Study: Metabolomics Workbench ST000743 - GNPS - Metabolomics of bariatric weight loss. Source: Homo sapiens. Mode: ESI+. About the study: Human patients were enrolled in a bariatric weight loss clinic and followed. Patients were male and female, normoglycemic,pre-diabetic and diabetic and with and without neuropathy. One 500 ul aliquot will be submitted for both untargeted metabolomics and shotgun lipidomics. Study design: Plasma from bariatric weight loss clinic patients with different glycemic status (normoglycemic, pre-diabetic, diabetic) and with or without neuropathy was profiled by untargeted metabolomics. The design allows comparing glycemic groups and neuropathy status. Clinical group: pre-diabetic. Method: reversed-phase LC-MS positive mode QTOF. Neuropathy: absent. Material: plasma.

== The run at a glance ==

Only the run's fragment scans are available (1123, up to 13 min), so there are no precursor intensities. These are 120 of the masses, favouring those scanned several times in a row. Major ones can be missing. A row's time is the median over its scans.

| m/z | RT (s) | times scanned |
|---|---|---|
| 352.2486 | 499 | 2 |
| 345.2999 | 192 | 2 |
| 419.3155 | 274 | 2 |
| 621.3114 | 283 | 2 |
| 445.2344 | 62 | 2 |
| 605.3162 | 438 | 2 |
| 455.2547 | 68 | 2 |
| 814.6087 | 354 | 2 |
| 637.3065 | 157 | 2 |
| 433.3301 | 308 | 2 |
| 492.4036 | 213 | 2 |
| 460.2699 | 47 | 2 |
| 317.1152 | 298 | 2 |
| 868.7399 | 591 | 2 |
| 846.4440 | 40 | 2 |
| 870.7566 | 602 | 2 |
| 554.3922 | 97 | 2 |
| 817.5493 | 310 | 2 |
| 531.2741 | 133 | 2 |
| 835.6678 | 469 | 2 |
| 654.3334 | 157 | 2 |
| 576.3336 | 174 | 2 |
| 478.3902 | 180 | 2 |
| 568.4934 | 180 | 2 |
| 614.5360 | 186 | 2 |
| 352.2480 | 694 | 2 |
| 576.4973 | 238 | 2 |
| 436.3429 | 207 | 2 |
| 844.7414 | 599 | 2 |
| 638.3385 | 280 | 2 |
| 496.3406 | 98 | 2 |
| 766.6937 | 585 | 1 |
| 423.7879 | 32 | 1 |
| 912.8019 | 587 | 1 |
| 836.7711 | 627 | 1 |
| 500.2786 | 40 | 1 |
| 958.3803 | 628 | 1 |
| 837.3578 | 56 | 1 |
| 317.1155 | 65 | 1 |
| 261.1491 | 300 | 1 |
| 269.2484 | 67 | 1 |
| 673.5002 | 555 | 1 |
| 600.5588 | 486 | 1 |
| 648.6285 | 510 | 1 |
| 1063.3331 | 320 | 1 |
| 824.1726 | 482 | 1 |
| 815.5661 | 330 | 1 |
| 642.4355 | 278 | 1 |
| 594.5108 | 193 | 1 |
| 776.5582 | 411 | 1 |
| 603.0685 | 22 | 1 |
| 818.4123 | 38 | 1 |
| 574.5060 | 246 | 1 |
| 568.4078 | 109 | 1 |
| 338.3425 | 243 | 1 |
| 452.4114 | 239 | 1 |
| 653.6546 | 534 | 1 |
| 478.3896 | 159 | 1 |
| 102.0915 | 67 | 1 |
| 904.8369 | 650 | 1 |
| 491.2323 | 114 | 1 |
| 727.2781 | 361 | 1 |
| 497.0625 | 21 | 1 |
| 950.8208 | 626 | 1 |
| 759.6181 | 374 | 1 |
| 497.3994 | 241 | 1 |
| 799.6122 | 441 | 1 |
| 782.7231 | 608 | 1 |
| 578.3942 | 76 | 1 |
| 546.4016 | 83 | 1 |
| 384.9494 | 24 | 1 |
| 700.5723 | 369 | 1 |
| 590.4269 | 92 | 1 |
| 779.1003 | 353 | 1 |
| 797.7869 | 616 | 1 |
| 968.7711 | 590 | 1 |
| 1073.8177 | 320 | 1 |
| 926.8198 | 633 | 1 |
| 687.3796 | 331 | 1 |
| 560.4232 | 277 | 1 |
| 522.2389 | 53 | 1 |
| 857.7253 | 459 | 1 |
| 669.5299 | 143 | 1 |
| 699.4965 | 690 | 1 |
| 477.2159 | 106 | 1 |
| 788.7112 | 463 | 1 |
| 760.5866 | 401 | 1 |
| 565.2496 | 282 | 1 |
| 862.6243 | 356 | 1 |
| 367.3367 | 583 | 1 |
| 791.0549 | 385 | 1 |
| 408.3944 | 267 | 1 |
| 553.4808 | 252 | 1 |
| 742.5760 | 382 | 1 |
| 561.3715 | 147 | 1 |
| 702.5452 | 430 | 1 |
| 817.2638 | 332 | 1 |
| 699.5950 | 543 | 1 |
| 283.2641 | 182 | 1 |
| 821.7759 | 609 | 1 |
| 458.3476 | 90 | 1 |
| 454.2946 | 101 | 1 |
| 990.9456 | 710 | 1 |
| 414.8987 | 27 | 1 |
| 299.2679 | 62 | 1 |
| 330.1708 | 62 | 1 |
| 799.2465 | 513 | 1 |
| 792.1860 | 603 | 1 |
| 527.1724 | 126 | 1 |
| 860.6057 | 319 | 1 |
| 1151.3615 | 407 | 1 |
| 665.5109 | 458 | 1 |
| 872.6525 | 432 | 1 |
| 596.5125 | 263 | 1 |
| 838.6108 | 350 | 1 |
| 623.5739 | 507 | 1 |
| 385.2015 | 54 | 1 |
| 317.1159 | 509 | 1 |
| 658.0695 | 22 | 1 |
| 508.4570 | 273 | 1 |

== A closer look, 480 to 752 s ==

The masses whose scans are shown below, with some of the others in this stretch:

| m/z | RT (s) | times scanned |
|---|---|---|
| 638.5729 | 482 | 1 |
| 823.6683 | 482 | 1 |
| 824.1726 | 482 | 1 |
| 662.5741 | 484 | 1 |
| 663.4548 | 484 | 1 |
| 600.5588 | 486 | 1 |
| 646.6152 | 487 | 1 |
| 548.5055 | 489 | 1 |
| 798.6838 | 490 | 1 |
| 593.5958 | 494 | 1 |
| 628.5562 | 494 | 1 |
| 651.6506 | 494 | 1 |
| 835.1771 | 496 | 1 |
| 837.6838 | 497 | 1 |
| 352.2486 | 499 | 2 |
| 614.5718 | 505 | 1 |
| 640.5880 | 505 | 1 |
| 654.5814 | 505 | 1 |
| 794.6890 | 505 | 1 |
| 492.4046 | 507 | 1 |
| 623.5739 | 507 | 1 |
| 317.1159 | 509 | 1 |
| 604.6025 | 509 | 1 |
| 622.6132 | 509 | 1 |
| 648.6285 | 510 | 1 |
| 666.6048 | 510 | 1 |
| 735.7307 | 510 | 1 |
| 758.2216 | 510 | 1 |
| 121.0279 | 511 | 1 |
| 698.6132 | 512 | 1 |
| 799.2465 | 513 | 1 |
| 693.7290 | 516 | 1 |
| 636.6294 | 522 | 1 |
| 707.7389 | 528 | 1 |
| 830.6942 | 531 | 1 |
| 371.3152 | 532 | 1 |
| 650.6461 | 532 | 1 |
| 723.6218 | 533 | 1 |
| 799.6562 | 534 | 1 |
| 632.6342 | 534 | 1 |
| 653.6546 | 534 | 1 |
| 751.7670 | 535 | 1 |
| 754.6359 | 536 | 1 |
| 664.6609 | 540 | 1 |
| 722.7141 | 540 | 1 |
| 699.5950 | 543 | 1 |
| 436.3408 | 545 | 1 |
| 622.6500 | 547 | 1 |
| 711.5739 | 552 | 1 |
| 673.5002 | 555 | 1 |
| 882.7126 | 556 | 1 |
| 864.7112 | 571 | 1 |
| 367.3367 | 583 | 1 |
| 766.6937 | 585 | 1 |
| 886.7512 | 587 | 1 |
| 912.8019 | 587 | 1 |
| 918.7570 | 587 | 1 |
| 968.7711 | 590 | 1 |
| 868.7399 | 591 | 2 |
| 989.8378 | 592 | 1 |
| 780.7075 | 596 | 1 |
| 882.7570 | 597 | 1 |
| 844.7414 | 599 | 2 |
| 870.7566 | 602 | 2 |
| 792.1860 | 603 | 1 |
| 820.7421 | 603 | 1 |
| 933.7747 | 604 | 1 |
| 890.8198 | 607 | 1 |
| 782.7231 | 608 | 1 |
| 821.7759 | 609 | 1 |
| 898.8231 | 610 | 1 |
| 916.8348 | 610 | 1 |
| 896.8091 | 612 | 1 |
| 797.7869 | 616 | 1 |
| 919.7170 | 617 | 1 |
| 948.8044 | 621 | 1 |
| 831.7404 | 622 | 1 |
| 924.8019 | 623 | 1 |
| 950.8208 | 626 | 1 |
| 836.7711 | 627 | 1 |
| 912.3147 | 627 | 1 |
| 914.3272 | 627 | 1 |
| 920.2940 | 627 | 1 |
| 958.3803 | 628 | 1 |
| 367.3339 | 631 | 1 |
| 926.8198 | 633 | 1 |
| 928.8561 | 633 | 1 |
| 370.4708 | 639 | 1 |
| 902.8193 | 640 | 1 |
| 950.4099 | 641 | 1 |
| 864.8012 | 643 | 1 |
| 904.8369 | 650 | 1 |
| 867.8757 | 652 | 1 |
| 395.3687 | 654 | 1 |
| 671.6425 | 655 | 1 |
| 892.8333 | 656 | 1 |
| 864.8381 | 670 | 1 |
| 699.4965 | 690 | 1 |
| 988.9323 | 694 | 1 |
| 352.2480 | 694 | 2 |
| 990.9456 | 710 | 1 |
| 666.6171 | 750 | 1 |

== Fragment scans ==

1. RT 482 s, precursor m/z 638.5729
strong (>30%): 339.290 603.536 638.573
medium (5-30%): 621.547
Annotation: Fragments are those of a diacylglycerol. Mass fits DG 18:1_18:1, C39H72O5, as [M+NH4]+.
Peak formulas, by exact mass: m/z 339.290 C21H39O3+; m/z 603.536 C39H71O4+; m/z 621.547 C39H73O5+; m/z 638.573 C39H76NO5+ (precursor)

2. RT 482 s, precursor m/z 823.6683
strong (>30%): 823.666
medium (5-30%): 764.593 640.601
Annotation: Ion C46H93N2NaO6P+, likely [M+Na]+ of C46H93N2O6P; structure open. (p = 0.99). Class: Sphingolipids.
Peak formulas, by exact mass: m/z 764.593 C43H84NNaO6P+; m/z 823.666 C46H93N2NaO6P+ (precursor)

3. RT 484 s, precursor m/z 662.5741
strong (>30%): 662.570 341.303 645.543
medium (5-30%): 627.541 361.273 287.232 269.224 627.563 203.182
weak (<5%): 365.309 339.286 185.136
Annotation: Ion C41H76NO5+, likely [M+NH4]+ of C41H72O5; structure open. (p = 0.84). Class: Glycerolipids. A better scan would help confirm this.
Peak formulas, by exact mass: m/z 341.303 C21H41O3+; m/z 361.273 C23H37O3+; m/z 645.543 C41H73O5+; m/z 662.570 C41H76NO5+ (precursor)

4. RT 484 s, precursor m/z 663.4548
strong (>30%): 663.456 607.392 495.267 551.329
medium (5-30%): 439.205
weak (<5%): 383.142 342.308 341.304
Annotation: Neutral formula C42H63O4P ([M+H]+); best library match Tris(2,4-di-tert-butylphenyl)phosphate, SMILES CC(C)(C)c1ccc(OP(=O)(Oc2ccc(C(C)(C)C)cc2C(C)(C)C)Oc2ccc(C(C)(C)C)cc2C(C)(C)C)c(C(C)(C)C)c1. Class: Organic acids and derivatives / Organic phosphoric acids and derivatives.
Peak formulas, by exact mass: m/z 383.142 C22H24O4P+; m/z 439.205 C26H32O4P+; m/z 495.267 C30H40O4P+; m/z 551.329 C34H48O4P+; m/z 607.392 C38H56O4P+; m/z 663.456 C42H64O4P+ (precursor)

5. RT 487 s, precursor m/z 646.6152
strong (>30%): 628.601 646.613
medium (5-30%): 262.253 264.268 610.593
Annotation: Ion C42H80NO3+, likely [M+H]+ of C42H79NO3; structure open. (p = 0.99). Class: Sphingolipids.
Peak formulas, by exact mass: m/z 262.253 C18H32N+; m/z 264.268 C18H34N+; m/z 610.593 C42H76NO+; m/z 628.601 C42H78NO2+; m/z 646.613 C42H80NO3+ (precursor)

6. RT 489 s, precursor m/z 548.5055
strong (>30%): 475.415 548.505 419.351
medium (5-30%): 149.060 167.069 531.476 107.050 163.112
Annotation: Ion formula C35H66NO3+; adduct and structure open. (p = 1.00). Class: Fatty Acyls.
Peak formulas, by exact mass: m/z 107.050 C7H7O+; m/z 149.060 C9H9O2+; m/z 163.112 C11H15O+; m/z 419.351 C27H47O3+; m/z 475.415 C31H55O3+; m/z 531.476 C35H63O3+; m/z 548.505 C35H66NO3+ (precursor)

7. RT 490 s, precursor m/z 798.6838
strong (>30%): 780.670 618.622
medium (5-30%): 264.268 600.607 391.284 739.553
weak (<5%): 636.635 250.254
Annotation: Ion C47H92NO8+, likely [M+H]+ of C47H91NO8; structure open. (p = 0.99). Class: Sphingolipids.
Peak formulas, by exact mass: m/z 264.268 C18H34N+; m/z 391.284 C24H39O4+; m/z 600.607 C41H78NO+; m/z 618.622 C41H80NO2+; m/z 780.670 C47H90NO7+

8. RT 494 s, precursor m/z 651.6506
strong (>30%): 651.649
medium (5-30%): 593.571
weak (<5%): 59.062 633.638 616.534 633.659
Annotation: Likely inorganic or metal-containing ion. (p = 0.65)

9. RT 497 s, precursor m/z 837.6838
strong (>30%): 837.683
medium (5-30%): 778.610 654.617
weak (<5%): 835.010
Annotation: Lipid SM 42:1;O2 (C47H95N2O6P, [M+Na]+); chains and positions are not fixed. (p = 0.94).
Peak formulas, by exact mass: m/z 778.610 C44H86NNaO6P+; m/z 837.683 C47H95N2NaO6P+ (precursor)

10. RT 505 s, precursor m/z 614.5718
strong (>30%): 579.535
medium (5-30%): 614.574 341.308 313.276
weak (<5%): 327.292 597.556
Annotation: Ion formula probably C37H76NO5+.
Peak formulas, by exact mass: m/z 313.276 C19H37O3+; m/z 579.535 C37H71O4+; m/z 614.574 C37H76NO5+ (precursor)

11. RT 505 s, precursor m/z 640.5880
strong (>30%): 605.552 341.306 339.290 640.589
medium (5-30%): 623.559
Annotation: Lipid: DG 18:0_18:1 (C39H74O5, [M+NH4]+).
Peak formulas, by exact mass: m/z 339.290 C21H39O3+; m/z 341.306 C21H41O3+; m/z 605.552 C39H73O4+; m/z 623.559 C39H75O5+; m/z 640.589 C39H78NO5+ (precursor)

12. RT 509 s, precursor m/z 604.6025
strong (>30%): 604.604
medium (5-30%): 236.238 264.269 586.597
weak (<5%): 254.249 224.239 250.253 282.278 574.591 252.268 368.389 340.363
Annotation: Ion formula C40H78NO2+; adduct and structure open. (p = 0.99). Class: Sphingolipids.
Peak formulas, by exact mass: m/z 224.239 C15H30N+; m/z 236.238 C16H30N+; m/z 250.253 C17H32N+; m/z 252.268 C17H34N+; m/z 254.249 C16H32NO+; m/z 264.269 C18H34N+; m/z 282.278 C18H36NO+; m/z 368.389 C24H50NO+; m/z 574.591 C39H76NO+; m/z 604.604 C40H78NO2+ (precursor)

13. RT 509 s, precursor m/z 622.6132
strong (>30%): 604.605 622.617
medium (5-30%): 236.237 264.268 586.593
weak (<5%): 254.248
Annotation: A weak lead: Cer 40:1;O2, C40H79NO3, [M+H]+. (p = 0.56).
Peak formulas, by exact mass: m/z 236.237 C16H30N+; m/z 264.268 C18H34N+; m/z 586.593 C40H76NO+; m/z 604.605 C40H78NO2+; m/z 622.617 C40H80NO3+ (precursor)

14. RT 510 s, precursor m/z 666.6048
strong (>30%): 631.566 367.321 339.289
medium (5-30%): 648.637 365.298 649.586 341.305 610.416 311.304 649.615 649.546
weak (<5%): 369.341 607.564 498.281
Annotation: diacylglycerol; DG 18:1_20:1; C41H76O5; [M+NH4]+.
Peak formulas, by exact mass: m/z 339.289 C21H39O3+; m/z 341.305 C21H41O3+; m/z 367.321 C23H43O3+; m/z 631.566 C41H75O4+

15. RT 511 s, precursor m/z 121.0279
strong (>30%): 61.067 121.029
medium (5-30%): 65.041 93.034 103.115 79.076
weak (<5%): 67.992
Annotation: Ion C7H5O2+, likely [M+H]+ of C7H4O2; structure open. Some main peaks are unassigned, so the spectrum may be mixed.

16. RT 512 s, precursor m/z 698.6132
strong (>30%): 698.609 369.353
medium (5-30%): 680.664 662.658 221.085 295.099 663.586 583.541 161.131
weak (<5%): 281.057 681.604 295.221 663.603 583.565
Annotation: Ion C45H80NO4+, likely [M+NH4]+ of C45H76O4; structure open. A better scan would help confirm this. (p = 0.73).
Peak formulas, by exact mass: m/z 369.353 C27H45+; m/z 583.565 C37H75O4+; m/z 698.609 C45H80NO4+ (precursor)

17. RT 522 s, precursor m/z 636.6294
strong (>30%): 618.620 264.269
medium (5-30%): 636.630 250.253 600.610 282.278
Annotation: [M+H]+ of Cer 41:1;O2, C41H81NO3 (rule-based lipid annotation).
Peak formulas, by exact mass: m/z 250.253 C17H32N+; m/z 264.269 C18H34N+; m/z 282.278 C18H36NO+; m/z 600.610 C41H78NO+; m/z 618.620 C41H80NO2+; m/z 636.630 C41H82NO3+ (precursor)

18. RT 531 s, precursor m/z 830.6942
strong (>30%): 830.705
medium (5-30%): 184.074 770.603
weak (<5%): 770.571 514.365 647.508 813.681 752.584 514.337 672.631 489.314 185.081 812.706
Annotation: Probably PC O-40:1, C48H96NO7P, as [M+H]+.

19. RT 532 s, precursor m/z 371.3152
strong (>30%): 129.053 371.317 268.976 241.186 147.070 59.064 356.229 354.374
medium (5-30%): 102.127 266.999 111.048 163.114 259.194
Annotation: Ion formula probably C22H43O4+.

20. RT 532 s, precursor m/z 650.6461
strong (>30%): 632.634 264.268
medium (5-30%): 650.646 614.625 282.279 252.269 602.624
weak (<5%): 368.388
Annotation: [M+H]+ of Cer 18:1;O2/24:0, C42H83NO3 (rule-based lipid annotation).
Peak formulas, by exact mass: m/z 252.269 C17H34N+; m/z 264.268 C18H34N+; m/z 282.279 C18H36NO+; m/z 602.624 C41H80NO+; m/z 614.625 C42H80NO+; m/z 632.634 C42H82NO2+; m/z 650.646 C42H84NO3+ (precursor)

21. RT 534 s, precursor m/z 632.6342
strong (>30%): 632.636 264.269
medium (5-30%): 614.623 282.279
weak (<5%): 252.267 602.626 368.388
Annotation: Elutes with scan 20, and the two masses fit one molecule, C42H83NO3, as [M+H]+ there and [M+H-H2O]+ here. The ion is then C42H82NO2+.
Peak formulas, by exact mass: m/z 252.267 C17H34N+; m/z 264.269 C18H34N+; m/z 282.279 C18H36NO+; m/z 602.626 C41H80NO+; m/z 614.623 C42H80NO+; m/z 632.636 C42H82NO2+ (precursor)

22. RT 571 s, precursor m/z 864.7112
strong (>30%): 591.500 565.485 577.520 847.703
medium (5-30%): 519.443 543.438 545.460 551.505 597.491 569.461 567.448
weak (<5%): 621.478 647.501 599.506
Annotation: Ion formula C55H94NO6+; adduct and structure open. (p = 0.99). Class: Glycerolipids.
Peak formulas, by exact mass: m/z 519.443 C33H59O4+; m/z 543.438 C35H59O4+; m/z 551.505 C35H67O4+; m/z 565.485 C35H65O5+; m/z 577.520 C37H69O4+; m/z 591.500 C37H67O5+; m/z 597.491 C39H65O4+; m/z 599.506 C39H67O4+; m/z 647.501 C43H67O4+; m/z 847.703 C55H93NO5+•

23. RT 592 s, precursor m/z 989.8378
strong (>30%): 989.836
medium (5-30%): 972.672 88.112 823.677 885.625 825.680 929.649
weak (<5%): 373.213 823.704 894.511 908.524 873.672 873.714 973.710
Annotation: Low-mass fragments fit 88.112 C5H14N+.

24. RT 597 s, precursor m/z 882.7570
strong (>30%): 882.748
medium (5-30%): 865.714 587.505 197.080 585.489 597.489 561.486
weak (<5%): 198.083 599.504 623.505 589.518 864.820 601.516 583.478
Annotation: The ion is best explained as C56H100NO6+.
Peak formulas, by exact mass: m/z 197.080 C10H13O4+; m/z 561.486 C36H65O4+; m/z 585.489 C38H65O4+; m/z 587.505 C38H67O4+; m/z 589.518 C38H69O4+; m/z 597.489 C39H65O4+; m/z 599.504 C39H67O4+; m/z 601.516 C39H69O4+; m/z 623.505 C41H67O4+; m/z 882.748 C56H100NO6+ (precursor)

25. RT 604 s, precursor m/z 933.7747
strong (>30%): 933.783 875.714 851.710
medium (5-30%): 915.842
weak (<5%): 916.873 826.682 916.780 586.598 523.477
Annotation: Ion formula probably C60H102NO6+.

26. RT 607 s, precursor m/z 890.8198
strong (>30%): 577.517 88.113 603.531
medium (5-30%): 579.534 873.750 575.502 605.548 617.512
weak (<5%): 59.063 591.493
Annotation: Ion formula C56H108NO6+; adduct and structure open. (p = 1.00). Class: Glycerolipids.
Peak formulas, by exact mass: m/z 575.502 C37H67O4+; m/z 577.517 C37H69O4+; m/z 579.534 C37H71O4+; m/z 605.548 C39H73O4+

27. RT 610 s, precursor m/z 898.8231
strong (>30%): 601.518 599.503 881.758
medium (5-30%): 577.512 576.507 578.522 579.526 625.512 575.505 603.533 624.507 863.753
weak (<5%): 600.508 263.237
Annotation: Ion formula C58H108NO5+; adduct and structure open. Another ion of the same compound would help confirm this. (p = 0.91).
Peak formulas, by exact mass: m/z 263.237 C18H31O+; m/z 575.505 C37H67O4+; m/z 599.503 C39H67O4+; m/z 601.518 C39H69O4+; m/z 603.533 C39H71O4+

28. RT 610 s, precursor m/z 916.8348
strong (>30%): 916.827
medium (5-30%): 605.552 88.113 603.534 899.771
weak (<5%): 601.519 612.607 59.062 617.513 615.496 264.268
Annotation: Ion formula C58H110NO6+; adduct and structure open. (p = 0.95). Class: Glycerolipids.
Peak formulas, by exact mass: m/z 601.519 C39H69O4+; m/z 603.534 C39H71O4+; m/z 605.552 C39H73O4+; m/z 612.607 C42H78NO+; m/z 916.827 C58H110NO6+ (precursor)

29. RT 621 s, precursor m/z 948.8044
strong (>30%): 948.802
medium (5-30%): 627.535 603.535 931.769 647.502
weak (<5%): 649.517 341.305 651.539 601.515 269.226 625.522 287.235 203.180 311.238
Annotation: Ion formula C61H106NO6+; adduct and structure open. (p = 1.00). Class: Glycerolipids.
Peak formulas, by exact mass: m/z 203.180 C15H23+; m/z 269.226 C20H29+; m/z 287.235 C20H31O+; m/z 311.238 C22H31O+; m/z 341.305 C21H41O3+; m/z 603.535 C39H71O4+; m/z 625.522 C41H69O4+; m/z 627.535 C41H71O4+; m/z 647.502 C43H67O4+; m/z 649.517 C43H69O4+; m/z 651.539 C43H71O4+; m/z 948.802 C61H106NO6+ (precursor)

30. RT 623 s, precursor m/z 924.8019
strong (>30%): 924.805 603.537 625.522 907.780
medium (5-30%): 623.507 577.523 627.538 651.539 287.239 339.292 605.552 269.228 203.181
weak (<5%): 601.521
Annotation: Ion formula C59H106NO6+; adduct and structure open. (p = 0.99). Class: Glycerolipids.
Peak formulas, by exact mass: m/z 203.181 C15H23+; m/z 269.228 C20H29+; m/z 339.292 C24H37N+•; m/z 601.521 C39H69O4+; m/z 603.537 C39H71O4+; m/z 605.552 C39H73O4+; m/z 623.507 C41H67O4+; m/z 625.522 C41H69O4+; m/z 627.538 C41H71O4+; m/z 651.539 C43H71O4+; m/z 907.780 C59H103O6+; m/z 924.805 C59H106NO6+ (precursor)

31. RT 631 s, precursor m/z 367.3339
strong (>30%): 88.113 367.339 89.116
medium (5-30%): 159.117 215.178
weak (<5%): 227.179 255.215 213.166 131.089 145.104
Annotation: Low-mass fragments fit 159.117 C12H15+, 88.113 C5H14N+.

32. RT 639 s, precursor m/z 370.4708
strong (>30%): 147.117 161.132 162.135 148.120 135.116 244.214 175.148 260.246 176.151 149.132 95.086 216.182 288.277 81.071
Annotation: Low-mass fragments fit 161.132 C12H17+, 149.132 C11H17+, 147.117 C11H15+, 135.116 C10H15+, 95.086 C7H11+, 81.071 C6H9+.

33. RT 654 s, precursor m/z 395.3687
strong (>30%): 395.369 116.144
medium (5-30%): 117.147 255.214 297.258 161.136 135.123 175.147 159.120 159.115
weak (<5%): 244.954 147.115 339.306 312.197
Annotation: Low-mass fragments fit 116.144 C7H18N+.

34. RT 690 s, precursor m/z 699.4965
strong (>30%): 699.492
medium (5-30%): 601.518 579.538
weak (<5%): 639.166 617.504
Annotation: Ion C37H73NaO8P+, likely [M+Na]+ of C37H73O8P; structure open. (p = 0.90). Class: Glycerophospholipids.
Peak formulas, by exact mass: m/z 601.518 C37H70NaO4+; m/z 699.492 C37H73NaO8P+ (precursor)

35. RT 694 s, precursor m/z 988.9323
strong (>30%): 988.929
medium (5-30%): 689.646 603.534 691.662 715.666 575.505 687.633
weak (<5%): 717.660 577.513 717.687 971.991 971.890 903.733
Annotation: Ion formula C63H122NO6+; adduct and structure open. (p = 1.00). Class: Glycerolipids.
Peak formulas, by exact mass: m/z 575.505 C37H67O4+; m/z 603.534 C39H71O4+; m/z 687.633 C45H83O4+; m/z 689.646 C45H85O4+; m/z 691.662 C45H87O4+; m/z 988.929 C63H122NO6+ (precursor)

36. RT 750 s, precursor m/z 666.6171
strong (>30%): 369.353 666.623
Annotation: Lipid: CE 18:2 (C45H76O2, [M+NH4]+). The chain is known only by its carbons and double bonds.
Peak formulas, by exact mass: m/z 369.353 C27H45+; m/z 666.623 C45H80NO2+ (precursor)

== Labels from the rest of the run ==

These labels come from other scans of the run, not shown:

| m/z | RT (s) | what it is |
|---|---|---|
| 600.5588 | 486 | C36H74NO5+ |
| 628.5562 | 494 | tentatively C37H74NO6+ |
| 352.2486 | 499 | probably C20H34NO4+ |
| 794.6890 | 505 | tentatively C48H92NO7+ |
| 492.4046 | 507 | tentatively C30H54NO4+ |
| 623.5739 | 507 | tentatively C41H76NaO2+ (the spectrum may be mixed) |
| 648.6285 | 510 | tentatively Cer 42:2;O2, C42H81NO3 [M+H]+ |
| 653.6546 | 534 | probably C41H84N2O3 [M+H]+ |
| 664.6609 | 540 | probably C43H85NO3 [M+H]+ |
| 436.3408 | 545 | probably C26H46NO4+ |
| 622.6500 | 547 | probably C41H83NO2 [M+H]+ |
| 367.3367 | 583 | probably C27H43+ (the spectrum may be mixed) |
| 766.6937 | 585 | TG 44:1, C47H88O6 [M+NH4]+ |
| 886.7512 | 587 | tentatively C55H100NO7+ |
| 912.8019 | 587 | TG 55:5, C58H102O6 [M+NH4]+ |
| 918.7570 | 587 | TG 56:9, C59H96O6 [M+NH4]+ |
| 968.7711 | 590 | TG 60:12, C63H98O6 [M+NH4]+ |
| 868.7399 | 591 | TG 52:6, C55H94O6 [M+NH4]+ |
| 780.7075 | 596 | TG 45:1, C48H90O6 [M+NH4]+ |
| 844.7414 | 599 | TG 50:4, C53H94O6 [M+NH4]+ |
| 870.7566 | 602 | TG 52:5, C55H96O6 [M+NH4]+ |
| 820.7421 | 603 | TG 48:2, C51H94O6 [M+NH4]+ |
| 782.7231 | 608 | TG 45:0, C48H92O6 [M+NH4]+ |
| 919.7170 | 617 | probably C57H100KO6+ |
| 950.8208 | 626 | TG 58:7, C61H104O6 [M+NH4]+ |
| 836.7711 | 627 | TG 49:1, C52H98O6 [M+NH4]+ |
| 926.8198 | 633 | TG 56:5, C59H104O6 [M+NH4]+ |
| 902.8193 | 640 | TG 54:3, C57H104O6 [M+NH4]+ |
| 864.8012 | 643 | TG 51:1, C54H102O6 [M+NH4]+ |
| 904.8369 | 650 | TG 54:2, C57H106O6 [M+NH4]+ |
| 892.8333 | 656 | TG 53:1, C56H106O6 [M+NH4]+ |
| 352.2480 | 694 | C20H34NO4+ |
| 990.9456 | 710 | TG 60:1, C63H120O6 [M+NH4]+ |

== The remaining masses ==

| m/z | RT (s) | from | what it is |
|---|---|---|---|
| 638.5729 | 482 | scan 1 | DG 18:1_18:1, C39H72O5 [M+NH4]+ |
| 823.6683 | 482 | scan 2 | probably C46H93N2O6P [M+Na]+ |
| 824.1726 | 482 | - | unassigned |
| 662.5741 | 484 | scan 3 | probably C41H72O5 [M+NH4]+ |
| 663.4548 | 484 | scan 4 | putatively Tris(2,4-di-tert-butylphenyl)phosphate, C42H63O4P [M+H]+, usually a lab contaminant |
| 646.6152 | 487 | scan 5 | probably C42H79NO3 [M+H]+ |
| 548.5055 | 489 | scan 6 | C35H66NO3+ |
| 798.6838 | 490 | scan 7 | probably C47H91NO8 [M+H]+ |
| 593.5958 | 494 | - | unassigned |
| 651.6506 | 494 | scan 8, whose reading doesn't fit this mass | unassigned |
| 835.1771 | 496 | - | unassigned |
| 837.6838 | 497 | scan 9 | SM 42:1;O2, C47H95N2O6P [M+Na]+ |
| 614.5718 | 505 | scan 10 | tentatively C37H76NO5+ |
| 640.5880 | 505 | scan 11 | DG 18:0_18:1, C39H74O5 [M+NH4]+ |
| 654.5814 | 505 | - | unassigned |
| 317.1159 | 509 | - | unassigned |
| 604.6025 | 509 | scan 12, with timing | probably [M+H-H2O]+ of the molecule that gives 622.6132 (tentatively Cer 40:1;O2) |
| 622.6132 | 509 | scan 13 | tentatively Cer 40:1;O2, C40H79NO3 [M+H]+ |
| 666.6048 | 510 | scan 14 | DG 18:1_20:1, C41H76O5 [M+NH4]+ |
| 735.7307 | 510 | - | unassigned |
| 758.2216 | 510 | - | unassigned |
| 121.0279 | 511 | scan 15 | probably C7H4O2 [M+H]+ (the spectrum may be mixed) |
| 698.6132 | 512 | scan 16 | probably C45H76O4 [M+NH4]+ |
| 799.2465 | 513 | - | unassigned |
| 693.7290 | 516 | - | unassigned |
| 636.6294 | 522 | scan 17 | Cer 41:1;O2, C41H81NO3 [M+H]+ |
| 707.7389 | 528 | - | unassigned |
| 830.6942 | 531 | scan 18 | likely PC O-40:1, C48H96NO7P [M+H]+ |
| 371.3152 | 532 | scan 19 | tentatively C22H43O4+ |
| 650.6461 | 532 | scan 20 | Cer 18:1;O2/24:0, C42H83NO3 [M+H]+ |
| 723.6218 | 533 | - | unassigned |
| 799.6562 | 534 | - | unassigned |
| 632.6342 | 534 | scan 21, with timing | probably [M+H-H2O]+ of the molecule that gives 650.6461 (Cer 18:1;O2/24:0) |
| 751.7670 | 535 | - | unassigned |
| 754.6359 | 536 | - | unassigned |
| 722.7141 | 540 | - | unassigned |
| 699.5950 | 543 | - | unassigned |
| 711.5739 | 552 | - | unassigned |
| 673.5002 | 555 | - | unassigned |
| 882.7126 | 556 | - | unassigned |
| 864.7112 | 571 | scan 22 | C55H94NO6+ |
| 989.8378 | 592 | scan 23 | unassigned |
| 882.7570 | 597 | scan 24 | C56H100NO6+ |
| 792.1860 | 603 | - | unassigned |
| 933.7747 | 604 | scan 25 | perhaps an isotope peak of C60H102NO6+ |
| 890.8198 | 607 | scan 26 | C56H108NO6+ |
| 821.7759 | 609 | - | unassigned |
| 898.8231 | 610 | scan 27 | probably C58H108NO5+ |
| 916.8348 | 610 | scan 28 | C58H110NO6+ |
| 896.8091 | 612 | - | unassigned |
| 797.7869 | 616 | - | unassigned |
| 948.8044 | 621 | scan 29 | C61H106NO6+ |
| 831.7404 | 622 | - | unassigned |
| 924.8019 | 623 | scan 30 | C59H106NO6+ |
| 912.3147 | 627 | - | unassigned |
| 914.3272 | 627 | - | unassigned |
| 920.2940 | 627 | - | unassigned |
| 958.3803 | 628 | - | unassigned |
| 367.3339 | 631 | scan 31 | unassigned |
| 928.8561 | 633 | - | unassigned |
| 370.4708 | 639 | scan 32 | unassigned |
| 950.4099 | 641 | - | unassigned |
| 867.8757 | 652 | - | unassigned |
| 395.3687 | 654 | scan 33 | unassigned |
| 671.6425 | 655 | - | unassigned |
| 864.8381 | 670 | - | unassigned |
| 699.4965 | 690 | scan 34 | probably C37H73O8P [M+Na]+ |
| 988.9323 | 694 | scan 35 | C63H122NO6+ |
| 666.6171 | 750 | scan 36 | CE 18:2, C45H76O2 [M+NH4]+ |

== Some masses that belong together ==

- At 509 s, 2 masses probably come from one molecule, tentatively Cer 40:1;O2 (C40H79NO3): 622.6132 [M+H]+ and 604.6025 [M+H-H2O]+.
- At 532 s, 2 masses probably come from one molecule, Cer 18:1;O2/24:0 (C42H83NO3): 650.6461 [M+H]+ and 632.6342 [M+H-H2O]+.